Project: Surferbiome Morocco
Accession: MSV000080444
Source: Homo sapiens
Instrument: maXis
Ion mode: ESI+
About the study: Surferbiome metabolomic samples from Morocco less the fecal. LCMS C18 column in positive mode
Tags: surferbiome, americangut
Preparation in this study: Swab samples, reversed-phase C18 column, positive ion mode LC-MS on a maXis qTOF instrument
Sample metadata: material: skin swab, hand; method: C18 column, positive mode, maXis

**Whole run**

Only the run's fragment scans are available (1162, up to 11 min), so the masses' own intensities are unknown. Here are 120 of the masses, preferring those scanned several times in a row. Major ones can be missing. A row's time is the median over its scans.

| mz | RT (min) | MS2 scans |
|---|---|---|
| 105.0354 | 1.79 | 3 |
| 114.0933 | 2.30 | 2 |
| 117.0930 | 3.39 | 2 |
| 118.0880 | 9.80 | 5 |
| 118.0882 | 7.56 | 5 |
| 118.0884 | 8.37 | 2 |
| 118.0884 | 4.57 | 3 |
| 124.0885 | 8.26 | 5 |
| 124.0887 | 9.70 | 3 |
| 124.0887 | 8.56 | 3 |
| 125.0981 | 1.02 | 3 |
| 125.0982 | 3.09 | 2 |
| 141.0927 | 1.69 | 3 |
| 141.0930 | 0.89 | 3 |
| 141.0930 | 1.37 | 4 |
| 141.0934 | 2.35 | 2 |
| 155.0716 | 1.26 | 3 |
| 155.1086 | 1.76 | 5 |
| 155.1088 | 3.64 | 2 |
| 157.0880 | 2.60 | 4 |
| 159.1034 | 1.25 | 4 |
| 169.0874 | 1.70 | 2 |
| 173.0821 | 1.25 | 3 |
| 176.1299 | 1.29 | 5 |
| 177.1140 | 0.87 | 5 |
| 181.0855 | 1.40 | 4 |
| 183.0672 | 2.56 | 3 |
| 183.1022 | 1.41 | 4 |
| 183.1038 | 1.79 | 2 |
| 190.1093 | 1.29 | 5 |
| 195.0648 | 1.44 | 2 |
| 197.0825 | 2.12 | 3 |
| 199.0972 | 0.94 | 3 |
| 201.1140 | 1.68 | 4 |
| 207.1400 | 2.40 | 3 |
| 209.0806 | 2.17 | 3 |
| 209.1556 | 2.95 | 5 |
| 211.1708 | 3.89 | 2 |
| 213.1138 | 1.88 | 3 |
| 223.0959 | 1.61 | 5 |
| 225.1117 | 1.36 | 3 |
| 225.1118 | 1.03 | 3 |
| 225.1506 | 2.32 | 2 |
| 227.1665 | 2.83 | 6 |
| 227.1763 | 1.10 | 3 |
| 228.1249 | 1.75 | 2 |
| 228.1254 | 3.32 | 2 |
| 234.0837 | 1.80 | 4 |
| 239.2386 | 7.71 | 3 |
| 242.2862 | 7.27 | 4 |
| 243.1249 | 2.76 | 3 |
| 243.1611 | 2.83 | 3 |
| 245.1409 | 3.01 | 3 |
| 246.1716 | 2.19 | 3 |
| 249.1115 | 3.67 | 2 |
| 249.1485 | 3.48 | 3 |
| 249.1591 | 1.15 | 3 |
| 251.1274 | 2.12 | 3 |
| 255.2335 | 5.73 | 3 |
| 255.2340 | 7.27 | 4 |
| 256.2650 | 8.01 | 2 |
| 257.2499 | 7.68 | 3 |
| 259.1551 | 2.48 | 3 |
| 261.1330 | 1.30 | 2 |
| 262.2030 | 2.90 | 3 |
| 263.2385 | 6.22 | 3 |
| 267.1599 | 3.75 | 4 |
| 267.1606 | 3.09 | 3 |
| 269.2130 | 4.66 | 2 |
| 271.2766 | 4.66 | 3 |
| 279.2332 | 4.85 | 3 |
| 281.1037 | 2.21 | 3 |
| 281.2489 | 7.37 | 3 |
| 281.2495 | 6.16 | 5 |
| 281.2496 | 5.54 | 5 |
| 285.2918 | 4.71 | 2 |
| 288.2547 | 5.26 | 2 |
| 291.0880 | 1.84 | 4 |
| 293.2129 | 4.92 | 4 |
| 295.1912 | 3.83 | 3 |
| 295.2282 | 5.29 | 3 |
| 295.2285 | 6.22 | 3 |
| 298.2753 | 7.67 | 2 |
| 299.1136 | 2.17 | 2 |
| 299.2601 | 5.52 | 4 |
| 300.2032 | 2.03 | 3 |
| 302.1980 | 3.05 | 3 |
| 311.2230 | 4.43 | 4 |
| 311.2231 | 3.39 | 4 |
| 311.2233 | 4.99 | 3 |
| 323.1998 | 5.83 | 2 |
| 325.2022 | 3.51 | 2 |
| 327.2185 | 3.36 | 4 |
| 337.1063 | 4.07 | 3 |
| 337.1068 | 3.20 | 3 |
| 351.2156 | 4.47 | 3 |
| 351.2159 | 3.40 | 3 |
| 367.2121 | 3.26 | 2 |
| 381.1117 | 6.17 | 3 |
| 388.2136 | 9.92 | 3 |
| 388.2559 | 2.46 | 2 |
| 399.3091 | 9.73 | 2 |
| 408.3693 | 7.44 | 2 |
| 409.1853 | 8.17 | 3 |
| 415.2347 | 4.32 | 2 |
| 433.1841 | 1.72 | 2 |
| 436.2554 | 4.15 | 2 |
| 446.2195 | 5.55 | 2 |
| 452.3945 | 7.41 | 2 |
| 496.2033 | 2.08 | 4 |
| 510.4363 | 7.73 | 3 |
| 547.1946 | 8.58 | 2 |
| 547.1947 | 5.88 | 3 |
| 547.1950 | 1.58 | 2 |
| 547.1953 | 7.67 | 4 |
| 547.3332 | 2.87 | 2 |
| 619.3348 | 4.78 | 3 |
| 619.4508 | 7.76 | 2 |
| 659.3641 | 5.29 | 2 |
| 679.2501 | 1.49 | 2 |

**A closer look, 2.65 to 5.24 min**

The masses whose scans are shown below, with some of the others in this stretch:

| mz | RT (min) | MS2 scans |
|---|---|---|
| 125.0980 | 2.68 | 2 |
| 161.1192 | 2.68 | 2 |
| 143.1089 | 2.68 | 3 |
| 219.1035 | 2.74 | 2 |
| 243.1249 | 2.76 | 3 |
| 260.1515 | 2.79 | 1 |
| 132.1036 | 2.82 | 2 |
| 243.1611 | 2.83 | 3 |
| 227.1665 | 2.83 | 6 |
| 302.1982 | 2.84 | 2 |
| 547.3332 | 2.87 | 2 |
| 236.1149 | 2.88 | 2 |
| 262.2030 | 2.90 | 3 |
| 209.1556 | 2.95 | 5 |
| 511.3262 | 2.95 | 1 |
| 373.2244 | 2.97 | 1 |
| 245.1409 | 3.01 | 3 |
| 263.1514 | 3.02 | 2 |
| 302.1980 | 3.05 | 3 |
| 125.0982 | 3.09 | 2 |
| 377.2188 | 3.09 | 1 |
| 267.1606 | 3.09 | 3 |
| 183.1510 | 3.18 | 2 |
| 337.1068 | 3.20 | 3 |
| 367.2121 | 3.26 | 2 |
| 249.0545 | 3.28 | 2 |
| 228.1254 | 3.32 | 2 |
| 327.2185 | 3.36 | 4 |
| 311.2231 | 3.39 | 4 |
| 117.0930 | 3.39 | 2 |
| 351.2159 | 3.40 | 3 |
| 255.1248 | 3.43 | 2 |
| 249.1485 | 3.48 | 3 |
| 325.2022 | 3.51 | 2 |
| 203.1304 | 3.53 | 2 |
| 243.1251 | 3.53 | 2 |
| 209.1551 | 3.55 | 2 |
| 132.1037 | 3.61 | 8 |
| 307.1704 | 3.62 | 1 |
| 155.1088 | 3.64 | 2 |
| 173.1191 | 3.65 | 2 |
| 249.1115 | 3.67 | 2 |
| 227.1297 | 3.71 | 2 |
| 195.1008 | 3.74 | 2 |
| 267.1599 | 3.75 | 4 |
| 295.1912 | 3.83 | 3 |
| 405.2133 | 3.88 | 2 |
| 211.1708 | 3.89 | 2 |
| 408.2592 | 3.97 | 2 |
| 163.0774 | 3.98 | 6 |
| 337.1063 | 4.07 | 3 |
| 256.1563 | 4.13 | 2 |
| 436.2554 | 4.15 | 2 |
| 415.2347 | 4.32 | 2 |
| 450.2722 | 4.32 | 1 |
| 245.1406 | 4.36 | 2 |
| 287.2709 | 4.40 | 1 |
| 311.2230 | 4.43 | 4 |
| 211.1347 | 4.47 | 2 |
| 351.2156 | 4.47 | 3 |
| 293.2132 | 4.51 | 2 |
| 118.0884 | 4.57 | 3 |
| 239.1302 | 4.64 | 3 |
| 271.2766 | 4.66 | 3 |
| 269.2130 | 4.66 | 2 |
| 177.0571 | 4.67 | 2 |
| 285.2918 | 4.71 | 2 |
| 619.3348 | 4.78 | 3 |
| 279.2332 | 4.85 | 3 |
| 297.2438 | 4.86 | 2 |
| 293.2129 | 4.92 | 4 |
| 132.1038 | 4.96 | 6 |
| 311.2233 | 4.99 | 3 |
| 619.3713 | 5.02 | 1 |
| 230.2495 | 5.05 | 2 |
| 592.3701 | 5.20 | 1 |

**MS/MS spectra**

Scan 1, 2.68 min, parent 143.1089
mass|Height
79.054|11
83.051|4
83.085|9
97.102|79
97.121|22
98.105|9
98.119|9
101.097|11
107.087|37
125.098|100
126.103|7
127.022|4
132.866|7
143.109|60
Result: The ion is C8H15O2+. Class: Lactones. May be an in-source fragment.
Peak assignments: m/z 79.054 C6H7+ | m/z 83.085 C6H11+ (loss of C2H4O2) | m/z 97.102 C7H13+ (loss of CH2O2) | m/z 101.097 C6H13O+ (loss of C2H2O) | m/z 107.087 C8H11+ (loss of 2 H2O) | m/z 125.098 C8H13O+ (loss of H2O) | m/z 143.109 precursor

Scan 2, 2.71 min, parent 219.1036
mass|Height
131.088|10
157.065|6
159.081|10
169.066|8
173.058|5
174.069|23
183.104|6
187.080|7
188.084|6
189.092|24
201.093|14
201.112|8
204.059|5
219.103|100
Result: The ion is C13H15O3+.
Peak assignments: m/z 131.088 C10H11+ (loss of C3H4O3) | m/z 157.065 C11H9O+ (loss of C2H6O2) | m/z 159.081 C11H11O+ (loss of C2H4O2) | m/z 169.066 C12H9O+ | m/z 189.092 C12H13O2+ (loss of CH2O) | m/z 201.093 C13H13O2+ (loss of H2O) | m/z 219.103 precursor

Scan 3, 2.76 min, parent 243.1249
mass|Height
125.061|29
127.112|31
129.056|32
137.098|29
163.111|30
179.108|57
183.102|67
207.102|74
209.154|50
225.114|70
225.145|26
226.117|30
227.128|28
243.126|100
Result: The ion is C12H19O5+.
Peak assignments: m/z 125.061 C7H9O2+ | m/z 127.112 C8H15O+ | m/z 129.056 C6H9O3+ | m/z 137.098 C9H13O+ | m/z 179.108 C11H15O2+ (loss of CH2O2 + H2O) | m/z 183.102 C10H15O3+ (loss of C2H4O2) | m/z 207.102 C12H15O3+ (loss of 2 H2O) | m/z 225.114 C12H17O4+ (loss of H2O) | m/z 243.126 precursor

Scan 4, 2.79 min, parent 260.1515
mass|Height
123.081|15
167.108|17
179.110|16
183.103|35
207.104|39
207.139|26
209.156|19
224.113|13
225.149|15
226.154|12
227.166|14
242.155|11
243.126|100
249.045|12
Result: The ion is C12H22NO5+.
Peak assignments: m/z 123.081 C8H11O+ | m/z 167.108 C10H15O2+ (loss of C2H7NO3) | m/z 179.110 C11H15O2+ | m/z 183.103 C10H15O3+ (loss of C2H7NO2) | m/z 207.104 C12H15O3+ (loss of 2 H2O + NH3) | m/z 243.126 C12H19O5+ (loss of NH3)

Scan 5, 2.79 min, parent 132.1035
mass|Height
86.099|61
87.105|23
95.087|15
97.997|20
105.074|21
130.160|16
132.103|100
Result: Ion C6H14NO2+, likely [M+H]+ of C6H13NO2; structure open.
Peak assignments: m/z 86.099 C5H12N+ (loss of CH2O2) | m/z 132.103 precursor
Structure candidates for C6H13NO2 [M+H]+, most likely first: Leucine, CC(C)CC(N)C(=O)O (26%) | Isoleucine, CCC(C)C(N)C(=O)O (6%) | other (68%)

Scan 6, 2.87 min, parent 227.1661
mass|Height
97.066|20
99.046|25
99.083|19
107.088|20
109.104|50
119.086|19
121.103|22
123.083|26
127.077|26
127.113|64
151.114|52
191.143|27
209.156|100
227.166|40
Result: The ion is C13H23O3+.
Peak assignments: m/z 97.066 C6H9O+ | m/z 99.046 C5H7O2+ | m/z 107.088 C8H11+ | m/z 109.104 C8H13+ | m/z 119.086 C9H11+ | m/z 121.103 C9H13+ | m/z 127.077 C7H11O2+ | m/z 127.113 C8H15O+ | m/z 151.114 C10H15O+ (loss of C3H8O2) | m/z 209.156 C13H21O2+ (loss of H2O) | m/z 227.166 precursor

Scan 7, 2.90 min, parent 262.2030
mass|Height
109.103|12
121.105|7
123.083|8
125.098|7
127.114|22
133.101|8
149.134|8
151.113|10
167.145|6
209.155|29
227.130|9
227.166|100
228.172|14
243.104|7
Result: Ion C13H28NO4+, likely [M+NH4]+ of C13H24O4; structure open.
Peak assignments: m/z 109.103 C8H13+ | m/z 123.083 C8H11O+ | m/z 125.098 C8H13O+ | m/z 127.114 C8H15O+ | m/z 133.101 C10H13+ | m/z 149.134 C11H17+ | m/z 151.113 C10H15O+ | m/z 167.145 C11H19O+ | m/z 209.155 C13H21O2+ (loss of 2 H2O + NH3) | m/z 227.166 C13H23O3+ (loss of H2O + NH3)

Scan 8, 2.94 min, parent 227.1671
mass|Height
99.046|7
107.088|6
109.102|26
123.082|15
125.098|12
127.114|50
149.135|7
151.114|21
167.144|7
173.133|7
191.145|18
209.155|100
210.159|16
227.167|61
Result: Appears at about the same time as scan 7, and together they fit one molecule, C13H24O4, as [M+NH4]+ there and [M+H-H2O]+ here. So this ion is probably C13H23O3+.
Peak assignments: m/z 99.046 C5H7O2+ | m/z 107.088 C8H11+ | m/z 109.102 C8H13+ | m/z 123.082 C8H11O+ | m/z 125.098 C8H13O+ | m/z 127.114 C8H15O+ | m/z 149.135 C11H17+ (loss of C2H6O3) | m/z 151.114 C10H15O+ (loss of C3H8O2) | m/z 167.144 C11H19O+ (loss of C2H4O2) | m/z 173.133 C13H17+ (loss of 3 H2O) | m/z 191.145 C13H19O+ (loss of 2 H2O) | m/z 209.155 C13H21O2+ (loss of H2O) | m/z 227.167 precursor

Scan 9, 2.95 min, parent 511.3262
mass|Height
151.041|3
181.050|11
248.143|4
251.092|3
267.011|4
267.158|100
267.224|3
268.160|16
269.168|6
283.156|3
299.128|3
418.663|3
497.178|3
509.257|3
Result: Elutes with scan 7, and together they fit one molecule, C13H24O4, as [M+NH4]+ there and [2M+Na]+ here. That would make the ion C26H48NaO8+.
Peak assignments: m/z 267.158 C13H24NaO4+

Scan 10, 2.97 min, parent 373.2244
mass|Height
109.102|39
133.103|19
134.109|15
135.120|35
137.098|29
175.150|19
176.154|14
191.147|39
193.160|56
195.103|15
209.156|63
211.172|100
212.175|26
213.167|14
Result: Ion C19H33O7+, likely [M+H]+ of C19H32O7; structure open.
Peak assignments: m/z 109.102 C8H13+ | m/z 133.103 C10H13+ | m/z 137.098 C9H13O+ | m/z 175.150 C13H19+ | m/z 191.147 C13H19O+ | m/z 193.160 C13H21O+ | m/z 195.103 C11H15O3+ | m/z 209.156 C13H21O2+ | m/z 211.172 C13H23O2+ | m/z 213.167 C16H21+

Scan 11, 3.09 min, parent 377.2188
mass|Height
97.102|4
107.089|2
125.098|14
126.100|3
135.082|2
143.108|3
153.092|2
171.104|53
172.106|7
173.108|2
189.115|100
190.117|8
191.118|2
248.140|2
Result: The ion is C18H33O8+. Class: Fatty Acyls.
Peak assignments: m/z 97.102 C7H13+ | m/z 125.098 C8H13O+ | m/z 171.104 C9H15O3+ | m/z 189.115 C9H17O4+

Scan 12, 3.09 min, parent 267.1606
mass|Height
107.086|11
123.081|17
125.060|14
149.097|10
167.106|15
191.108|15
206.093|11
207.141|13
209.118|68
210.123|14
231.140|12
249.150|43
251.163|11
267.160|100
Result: The ion is C15H23O4+.
Peak assignments: m/z 107.086 C8H11+ | m/z 123.081 C8H11O+ | m/z 125.060 C7H9O2+ | m/z 149.097 C10H13O+ | m/z 191.108 C12H15O2+ (loss of C3H8O2) | m/z 207.141 C13H19O2+ (loss of C2H4O2) | m/z 209.118 C12H17O3+ (loss of C3H6O) | m/z 231.140 C15H19O2+ (loss of 2 H2O) | m/z 249.150 C15H21O3+ (loss of H2O) | m/z 267.160 precursor

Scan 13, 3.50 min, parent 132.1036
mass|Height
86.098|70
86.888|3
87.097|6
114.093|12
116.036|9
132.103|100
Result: Ion C6H14NO2+, likely [M+H]+ of C6H13NO2; structure open.
Peak assignments: m/z 86.098 C5H12N+ (loss of CH2O2) | m/z 114.093 C6H12NO+ (loss of H2O) | m/z 132.103 precursor
Structure candidates for C6H13NO2 [M+H]+, most likely first: Isoleucine, CCC(C)C(N)C(=O)O (26%) | other (74%)

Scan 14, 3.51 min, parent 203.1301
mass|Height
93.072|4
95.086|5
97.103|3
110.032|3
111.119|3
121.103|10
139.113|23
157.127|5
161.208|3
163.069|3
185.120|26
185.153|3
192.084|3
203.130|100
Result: Ion C10H19O4+, likely [M+H]+ of C10H18O4; structure open.
Peak assignments: m/z 93.072 C7H9+ | m/z 95.086 C7H11+ | m/z 97.103 C7H13+ | m/z 111.119 C8H15+ (loss of C2H4O4) | m/z 121.103 C9H13+ | m/z 139.113 C9H15O+ (loss of CH2O2 + H2O) | m/z 185.120 C10H17O3+ (loss of H2O) | m/z 203.130 precursor
Structure candidates for C10H18O4 [M+H]+, most likely first: Sebacic acid, O=C(O)CCCCCCCCC(=O)O (47%) | other (53%)

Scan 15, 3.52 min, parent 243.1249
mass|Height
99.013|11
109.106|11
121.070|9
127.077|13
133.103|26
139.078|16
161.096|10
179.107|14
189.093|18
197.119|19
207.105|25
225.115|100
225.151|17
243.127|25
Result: The ion is C12H19O5+.
Peak assignments: m/z 127.077 C7H11O2+ | m/z 133.103 C10H13+ | m/z 139.078 C8H11O2+ | m/z 179.107 C11H15O2+ (loss of CH2O2 + H2O) | m/z 189.093 C12H13O2+ (loss of 3 H2O) | m/z 197.119 C11H17O3+ (loss of CH2O2) | m/z 207.105 C12H15O3+ (loss of 2 H2O) | m/z 225.115 C12H17O4+ (loss of H2O) | m/z 243.127 precursor

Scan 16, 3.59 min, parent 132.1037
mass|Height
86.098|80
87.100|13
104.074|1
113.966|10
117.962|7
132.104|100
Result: Ion C6H14NO2+, likely [M+H]+ of C6H13NO2; structure open.
Peak assignments: m/z 86.098 C5H12N+ (loss of CH2O2) | m/z 132.104 precursor
Structure candidates for C6H13NO2 [M+H]+, most likely first: Leucine, CC(C)CC(N)C(=O)O (44%) | Isoleucine, CCC(C)C(N)C(=O)O (7%) | other (49%)

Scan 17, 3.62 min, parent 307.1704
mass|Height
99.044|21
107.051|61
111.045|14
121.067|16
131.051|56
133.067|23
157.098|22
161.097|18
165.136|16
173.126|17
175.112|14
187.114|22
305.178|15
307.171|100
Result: Candidate ion formulas, none certain: C13H27N2O4S+ 0.15. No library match.

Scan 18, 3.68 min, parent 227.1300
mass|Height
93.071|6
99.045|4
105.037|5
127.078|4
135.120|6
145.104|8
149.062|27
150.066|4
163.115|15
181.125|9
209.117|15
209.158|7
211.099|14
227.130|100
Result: The ion is C12H19O4+.
Peak assignments: m/z 93.071 C7H9+ | m/z 99.045 C5H7O2+ | m/z 127.078 C7H11O2+ | m/z 135.120 C10H15+ (loss of C2H4O4) | m/z 145.104 C11H13+ | m/z 149.062 C9H9O2+ | m/z 163.115 C11H15O+ (loss of CH2O2 + H2O) | m/z 181.125 C11H17O2+ (loss of CH2O2) | m/z 209.117 C12H17O3+ (loss of H2O) | m/z 211.099 C11H15O4+ (loss of CH4) | m/z 227.130 precursor

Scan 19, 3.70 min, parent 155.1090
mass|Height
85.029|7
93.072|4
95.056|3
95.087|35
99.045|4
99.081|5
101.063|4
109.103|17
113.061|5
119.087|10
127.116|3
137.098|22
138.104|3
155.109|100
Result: The ion is C9H15O2+.
Peak assignments: m/z 85.029 C4H5O2+ (loss of C5H10) | m/z 93.072 C7H9+ (loss of C2H6O2) | m/z 95.087 C7H11+ (loss of C2H4O2) | m/z 99.045 C5H7O2+ (loss of C4H8) | m/z 99.081 C6H11O+ (loss of C3H4O) | m/z 109.103 C8H13+ (loss of CH2O2) | m/z 113.061 C6H9O2+ (loss of C3H6) | m/z 119.087 C9H11+ (loss of 2 H2O) | m/z 137.098 C9H13O+ (loss of H2O) | m/z 155.109 precursor

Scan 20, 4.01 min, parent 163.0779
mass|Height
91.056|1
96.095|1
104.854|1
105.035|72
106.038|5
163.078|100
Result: The ion is C10H11O2+. May be an in-source fragment.
Peak assignments: m/z 105.035 C7H5O+ (loss of C3H6O) | m/z 163.078 precursor

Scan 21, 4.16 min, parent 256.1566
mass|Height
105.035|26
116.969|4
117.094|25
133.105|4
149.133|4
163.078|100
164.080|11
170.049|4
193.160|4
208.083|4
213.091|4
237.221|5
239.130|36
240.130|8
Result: Ion C13H22NO4+, likely [M+NH4]+ of C13H18O4; structure open.
Peak assignments: m/z 105.035 C7H5O+ | m/z 117.094 C6H13O2+ | m/z 163.078 C10H11O2+ | m/z 239.130 C13H19O4+ (loss of NH3)

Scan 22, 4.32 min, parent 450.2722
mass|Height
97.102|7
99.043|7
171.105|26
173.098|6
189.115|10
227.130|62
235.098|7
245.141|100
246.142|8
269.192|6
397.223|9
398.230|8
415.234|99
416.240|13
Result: Ion formula probably C21H40NO9+.
Peak assignments: m/z 97.102 C7H13+ | m/z 171.105 C9H15O3+ | m/z 173.098 C12H13O+ | m/z 189.115 C9H17O4+ | m/z 227.130 C12H19O4+ | m/z 235.098 C13H15O4+ | m/z 245.141 C12H21O5+ | m/z 269.192 C19H25O+ | m/z 397.223 C21H33O7+ (loss of 2 H2O + NH3) | m/z 415.234 C21H35O8+ (loss of H2O + NH3)

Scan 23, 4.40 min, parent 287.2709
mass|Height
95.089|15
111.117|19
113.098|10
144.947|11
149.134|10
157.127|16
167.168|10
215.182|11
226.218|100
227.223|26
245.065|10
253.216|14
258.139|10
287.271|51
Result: Low-mass fragments fit 111.117 C8H15+. Candidate ion formulas, none certain: C16H35N2O2+ 0.10. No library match.

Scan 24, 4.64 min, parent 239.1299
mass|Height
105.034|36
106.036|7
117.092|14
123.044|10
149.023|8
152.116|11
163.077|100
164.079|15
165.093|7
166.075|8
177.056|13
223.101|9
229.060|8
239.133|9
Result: Ion C13H19O4+, likely [M+H]+ of C13H18O4; structure open.
Peak assignments: m/z 105.034 C7H5O+ | m/z 117.092 C6H13O2+ | m/z 123.044 C7H7O2+ | m/z 163.077 C10H11O2+ (loss of C3H8O2) | m/z 165.093 C10H13O2+ (loss of C3H6O2) | m/z 177.056 C10H9O3+ | m/z 239.133 precursor
Structure candidates for C13H18O4 [M+H]+, most likely first: 1-(2-hydroxypropoxy)propan-2-yl benzoate, CC(O)COCC(C)OC(=O)c1ccccc1 (38%) | 1-(1-hydroxypropan-2-yloxy)propan-2-yl benzoate, CC(CO)OCC(C)OC(=O)c1ccccc1 (9%) | other (53%)

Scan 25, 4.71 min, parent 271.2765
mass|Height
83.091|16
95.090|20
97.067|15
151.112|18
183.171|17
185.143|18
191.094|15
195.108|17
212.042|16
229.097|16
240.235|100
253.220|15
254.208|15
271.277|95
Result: Ion formula probably C16H35N2O+. A better scan would help confirm this. Some main peaks are unassigned, so the spectrum may be mixed.

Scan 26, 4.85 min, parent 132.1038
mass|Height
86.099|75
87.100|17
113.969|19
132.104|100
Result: Ion C6H14NO2+, likely [M+H]+ of C6H13NO2; structure open.
Peak assignments: m/z 86.099 C5H12N+ (loss of CH2O2) | m/z 132.104 precursor
Structure candidates for C6H13NO2 [M+H]+, most likely first: Leucine, CC(C)CC(N)C(=O)O (44%) | Isoleucine, CCC(C)C(N)C(=O)O (7%) | other (49%)

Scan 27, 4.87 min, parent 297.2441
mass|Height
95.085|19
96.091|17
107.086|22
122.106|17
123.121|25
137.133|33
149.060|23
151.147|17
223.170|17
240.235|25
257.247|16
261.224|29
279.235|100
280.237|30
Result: The ion is C18H33O3+.
Peak assignments: m/z 95.085 C7H11+ | m/z 107.086 C8H11+ | m/z 137.133 C10H17+ | m/z 223.170 C14H23O2+ (loss of C4H10O) | m/z 261.224 C18H29O+ (loss of 2 H2O) | m/z 279.235 C18H31O2+ (loss of H2O)

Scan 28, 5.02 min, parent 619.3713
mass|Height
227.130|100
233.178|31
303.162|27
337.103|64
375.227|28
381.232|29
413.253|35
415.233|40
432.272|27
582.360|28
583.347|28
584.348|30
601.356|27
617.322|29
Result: Losses from the precursor: 2 H2O to 583.347. No formula scored well. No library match.

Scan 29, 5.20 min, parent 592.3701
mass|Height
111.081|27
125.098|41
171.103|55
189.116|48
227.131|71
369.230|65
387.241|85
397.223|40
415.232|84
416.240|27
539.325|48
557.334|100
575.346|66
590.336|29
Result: The ion is C29H54NO11+.
Peak assignments: m/z 111.081 C7H11O+ | m/z 125.098 C8H13O+ | m/z 171.103 C9H15O3+ | m/z 189.116 C9H17O4+ | m/z 227.131 C12H19O4+ | m/z 369.230 C20H33O6+ | m/z 387.241 C20H35O7+ | m/z 415.232 C21H35O8+ | m/z 539.325 C29H47O9+ (loss of 2 H2O + NH3) | m/z 557.334 C29H49O10+ (loss of H2O + NH3) | m/z 575.346 C29H51O11+ (loss of NH3)

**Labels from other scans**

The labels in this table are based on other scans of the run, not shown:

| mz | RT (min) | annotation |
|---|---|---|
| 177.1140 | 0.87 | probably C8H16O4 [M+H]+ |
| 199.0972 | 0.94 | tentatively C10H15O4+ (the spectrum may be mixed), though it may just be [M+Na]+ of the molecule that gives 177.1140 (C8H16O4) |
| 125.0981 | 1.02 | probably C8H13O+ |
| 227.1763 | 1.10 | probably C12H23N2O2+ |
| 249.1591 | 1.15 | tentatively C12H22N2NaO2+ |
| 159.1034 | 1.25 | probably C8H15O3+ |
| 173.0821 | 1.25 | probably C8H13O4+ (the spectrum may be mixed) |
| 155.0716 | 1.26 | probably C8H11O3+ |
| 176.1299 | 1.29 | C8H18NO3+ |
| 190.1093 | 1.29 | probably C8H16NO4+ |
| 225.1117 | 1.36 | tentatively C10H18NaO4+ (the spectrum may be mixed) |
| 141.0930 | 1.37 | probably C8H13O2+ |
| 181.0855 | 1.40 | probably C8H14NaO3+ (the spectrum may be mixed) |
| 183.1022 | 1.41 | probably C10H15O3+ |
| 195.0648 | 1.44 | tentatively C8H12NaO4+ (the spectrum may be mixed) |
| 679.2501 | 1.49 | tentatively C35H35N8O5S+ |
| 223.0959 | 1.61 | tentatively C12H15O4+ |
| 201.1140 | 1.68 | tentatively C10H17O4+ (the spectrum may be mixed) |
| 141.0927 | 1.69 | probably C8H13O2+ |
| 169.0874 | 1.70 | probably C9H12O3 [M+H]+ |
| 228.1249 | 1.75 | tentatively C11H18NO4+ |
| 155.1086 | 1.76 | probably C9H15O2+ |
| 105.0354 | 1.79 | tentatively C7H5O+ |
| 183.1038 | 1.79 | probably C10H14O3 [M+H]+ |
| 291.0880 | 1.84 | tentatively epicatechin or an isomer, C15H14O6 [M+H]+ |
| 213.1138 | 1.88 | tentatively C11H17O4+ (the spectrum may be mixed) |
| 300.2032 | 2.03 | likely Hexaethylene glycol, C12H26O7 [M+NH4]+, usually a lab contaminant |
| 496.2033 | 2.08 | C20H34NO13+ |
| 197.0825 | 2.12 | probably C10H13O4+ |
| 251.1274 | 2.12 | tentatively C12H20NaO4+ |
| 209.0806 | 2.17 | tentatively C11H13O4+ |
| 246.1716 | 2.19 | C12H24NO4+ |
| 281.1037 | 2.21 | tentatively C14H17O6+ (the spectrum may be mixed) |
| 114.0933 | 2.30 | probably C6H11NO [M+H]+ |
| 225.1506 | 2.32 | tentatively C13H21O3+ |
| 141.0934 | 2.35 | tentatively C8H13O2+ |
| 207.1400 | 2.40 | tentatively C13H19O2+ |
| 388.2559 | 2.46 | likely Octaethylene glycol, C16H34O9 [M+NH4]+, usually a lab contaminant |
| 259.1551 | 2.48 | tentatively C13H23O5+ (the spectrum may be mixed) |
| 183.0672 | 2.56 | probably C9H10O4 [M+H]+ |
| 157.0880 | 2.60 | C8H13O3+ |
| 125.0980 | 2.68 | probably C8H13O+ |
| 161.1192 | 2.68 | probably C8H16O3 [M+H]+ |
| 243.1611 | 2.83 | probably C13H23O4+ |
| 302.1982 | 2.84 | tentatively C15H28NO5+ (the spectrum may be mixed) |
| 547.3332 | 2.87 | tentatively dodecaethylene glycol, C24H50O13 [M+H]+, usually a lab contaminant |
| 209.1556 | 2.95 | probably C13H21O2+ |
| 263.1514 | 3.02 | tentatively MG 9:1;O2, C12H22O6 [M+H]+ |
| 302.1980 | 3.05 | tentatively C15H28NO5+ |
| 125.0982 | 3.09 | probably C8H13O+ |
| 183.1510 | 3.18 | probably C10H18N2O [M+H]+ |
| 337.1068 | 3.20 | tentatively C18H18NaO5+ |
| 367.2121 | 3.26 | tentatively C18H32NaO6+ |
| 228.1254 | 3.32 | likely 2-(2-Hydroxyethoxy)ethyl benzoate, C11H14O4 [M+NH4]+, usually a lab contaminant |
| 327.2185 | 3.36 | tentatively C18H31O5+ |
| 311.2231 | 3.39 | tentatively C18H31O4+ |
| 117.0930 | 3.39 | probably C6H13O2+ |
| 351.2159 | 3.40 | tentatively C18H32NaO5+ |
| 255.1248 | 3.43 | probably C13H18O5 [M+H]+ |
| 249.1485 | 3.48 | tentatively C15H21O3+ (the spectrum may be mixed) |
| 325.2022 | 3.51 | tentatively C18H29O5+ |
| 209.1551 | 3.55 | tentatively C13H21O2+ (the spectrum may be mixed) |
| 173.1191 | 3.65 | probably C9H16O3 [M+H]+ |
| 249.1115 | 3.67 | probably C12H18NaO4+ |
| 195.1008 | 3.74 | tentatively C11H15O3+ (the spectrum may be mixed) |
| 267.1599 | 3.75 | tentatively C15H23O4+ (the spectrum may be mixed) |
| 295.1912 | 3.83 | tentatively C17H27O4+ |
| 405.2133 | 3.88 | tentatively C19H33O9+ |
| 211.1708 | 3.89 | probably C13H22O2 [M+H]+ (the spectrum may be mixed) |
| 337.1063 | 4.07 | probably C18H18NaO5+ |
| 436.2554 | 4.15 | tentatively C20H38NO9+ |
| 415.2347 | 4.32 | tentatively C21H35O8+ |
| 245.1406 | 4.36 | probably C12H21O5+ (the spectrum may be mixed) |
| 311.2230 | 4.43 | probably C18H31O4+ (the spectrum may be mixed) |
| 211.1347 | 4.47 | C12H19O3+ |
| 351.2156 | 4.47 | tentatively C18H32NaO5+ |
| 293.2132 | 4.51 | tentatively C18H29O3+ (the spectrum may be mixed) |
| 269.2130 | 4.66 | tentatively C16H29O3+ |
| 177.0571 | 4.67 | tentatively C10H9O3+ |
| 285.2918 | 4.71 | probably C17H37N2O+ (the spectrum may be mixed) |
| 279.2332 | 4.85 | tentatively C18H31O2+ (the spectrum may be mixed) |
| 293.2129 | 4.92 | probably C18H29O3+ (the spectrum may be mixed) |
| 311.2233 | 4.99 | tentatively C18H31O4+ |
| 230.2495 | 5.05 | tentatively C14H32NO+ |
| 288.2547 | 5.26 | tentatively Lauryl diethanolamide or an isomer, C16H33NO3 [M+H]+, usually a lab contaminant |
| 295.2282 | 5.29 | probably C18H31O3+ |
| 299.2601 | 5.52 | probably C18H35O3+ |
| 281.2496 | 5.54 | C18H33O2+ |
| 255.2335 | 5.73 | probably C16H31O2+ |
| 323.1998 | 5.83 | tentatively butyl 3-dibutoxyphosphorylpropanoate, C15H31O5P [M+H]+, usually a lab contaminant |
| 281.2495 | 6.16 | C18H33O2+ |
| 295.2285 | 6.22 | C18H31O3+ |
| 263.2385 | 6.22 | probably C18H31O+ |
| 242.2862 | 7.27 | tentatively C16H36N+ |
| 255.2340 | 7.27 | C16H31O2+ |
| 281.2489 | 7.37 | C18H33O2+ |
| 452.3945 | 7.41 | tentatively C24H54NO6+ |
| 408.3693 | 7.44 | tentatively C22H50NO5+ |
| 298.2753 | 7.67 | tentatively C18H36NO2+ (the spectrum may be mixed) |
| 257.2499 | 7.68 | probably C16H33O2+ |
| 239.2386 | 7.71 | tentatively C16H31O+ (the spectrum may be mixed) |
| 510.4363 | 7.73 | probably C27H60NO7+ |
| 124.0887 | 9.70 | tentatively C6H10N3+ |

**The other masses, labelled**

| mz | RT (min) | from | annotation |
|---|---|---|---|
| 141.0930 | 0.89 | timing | probably [M+H-2H2O]+ of the molecule that gives 177.1140 (C8H16O4) |
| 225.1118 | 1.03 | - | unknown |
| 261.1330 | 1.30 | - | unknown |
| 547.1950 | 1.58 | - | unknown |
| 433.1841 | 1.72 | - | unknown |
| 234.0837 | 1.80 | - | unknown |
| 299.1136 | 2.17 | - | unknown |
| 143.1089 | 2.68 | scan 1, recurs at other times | C8H15O2+ (perhaps background, or a peak's tail) |
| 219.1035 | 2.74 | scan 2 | C13H15O3+ |
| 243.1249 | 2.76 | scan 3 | C12H19O5+ |
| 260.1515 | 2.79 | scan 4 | C12H22NO5+ |
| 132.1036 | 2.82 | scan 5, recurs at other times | probably C6H13NO2 [M+H]+ (perhaps background, or a peak's tail) |
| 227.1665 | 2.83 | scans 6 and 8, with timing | probably [M+H-H2O]+ of the molecule that gives 262.2030 (C13H24O4) |
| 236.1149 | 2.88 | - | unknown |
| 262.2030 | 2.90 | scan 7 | probably C13H24O4 [M+NH4]+ |
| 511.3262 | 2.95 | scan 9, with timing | probably [2M+Na]+ of the molecule that gives 262.2030 (C13H24O4) |
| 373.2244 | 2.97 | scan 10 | probably C19H32O7 [M+H]+ |
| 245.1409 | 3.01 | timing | probably [M+H-H2O]+ of the molecule that gives 263.1514 (tentatively MG 9:1;O2) |
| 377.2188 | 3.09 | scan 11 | C18H33O8+ |
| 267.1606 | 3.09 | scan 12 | C15H23O4+ |
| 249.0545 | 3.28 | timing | probably [M+K]+ of the molecule that gives 228.1254 (likely 2-(2-Hydroxyethoxy)ethyl benzoate), usually a lab contaminant |
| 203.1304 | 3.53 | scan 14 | probably C10H18O4 [M+H]+ |
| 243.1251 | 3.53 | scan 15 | C12H19O5+ |
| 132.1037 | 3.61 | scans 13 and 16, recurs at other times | probably C6H13NO2 [M+H]+ (perhaps background, or a peak's tail) |
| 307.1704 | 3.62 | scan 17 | unknown |
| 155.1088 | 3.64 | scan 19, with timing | probably [M+H-H2O]+ of the molecule that gives 173.1191 (C9H16O3) |
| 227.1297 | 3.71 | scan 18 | C12H19O4+ |
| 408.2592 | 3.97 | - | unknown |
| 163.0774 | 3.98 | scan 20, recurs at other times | C10H11O2+ (perhaps background, or a peak's tail) |
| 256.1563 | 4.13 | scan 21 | probably C13H18O4 [M+NH4]+ |
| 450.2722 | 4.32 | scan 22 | tentatively C21H40NO9+ |
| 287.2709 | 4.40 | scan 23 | unknown |
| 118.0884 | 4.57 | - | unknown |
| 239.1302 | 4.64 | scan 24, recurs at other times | probably C13H18O4 [M+H]+ (perhaps background, or a peak's tail) |
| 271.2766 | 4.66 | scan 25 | tentatively C16H35N2O+ (the spectrum may be mixed) |
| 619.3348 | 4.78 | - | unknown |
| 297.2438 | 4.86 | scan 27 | C18H33O3+ |
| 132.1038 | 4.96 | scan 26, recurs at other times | probably C6H13NO2 [M+H]+ (perhaps background, or a peak's tail) |
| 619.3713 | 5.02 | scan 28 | unknown |
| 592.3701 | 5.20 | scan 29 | C29H54NO11+ |
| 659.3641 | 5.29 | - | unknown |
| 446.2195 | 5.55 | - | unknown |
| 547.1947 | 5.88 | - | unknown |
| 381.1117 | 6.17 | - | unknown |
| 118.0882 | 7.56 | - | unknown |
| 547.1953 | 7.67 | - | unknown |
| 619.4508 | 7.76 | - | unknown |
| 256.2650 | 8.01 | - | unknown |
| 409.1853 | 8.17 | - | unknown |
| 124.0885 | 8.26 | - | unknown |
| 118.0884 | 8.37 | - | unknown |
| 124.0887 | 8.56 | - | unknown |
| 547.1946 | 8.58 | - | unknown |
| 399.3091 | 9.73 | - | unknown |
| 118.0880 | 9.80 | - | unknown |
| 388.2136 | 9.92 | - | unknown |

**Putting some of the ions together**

- At 0.87 min, 2 masses probably come from one molecule, C8H16O4: 177.1140 [M+H]+ and 141.0930 [M+H-2H2O]+.
- At 2.90 min, 3 masses probably come from one molecule, C13H24O4: 262.2030 [M+NH4]+, 227.1665 [M+H-H2O]+ and 511.3262 [2M+Na]+.
- At 3.02 min, 2 masses probably come from one molecule, tentatively MG 9:1;O2 (C12H22O6): 263.1514 [M+H]+ and 245.1409 [M+H-H2O]+.
- At 3.32 min, 2 masses probably come from one molecule, likely 2-(2-Hydroxyethoxy)ethyl benzoate (C11H14O4), usually a lab contaminant: 228.1254 [M+NH4]+ and 249.0545 [M+K]+.
- At 3.65 min, 2 masses probably come from one molecule, C9H16O3: 173.1191 [M+H]+ and 155.1088 [M+H-H2O]+.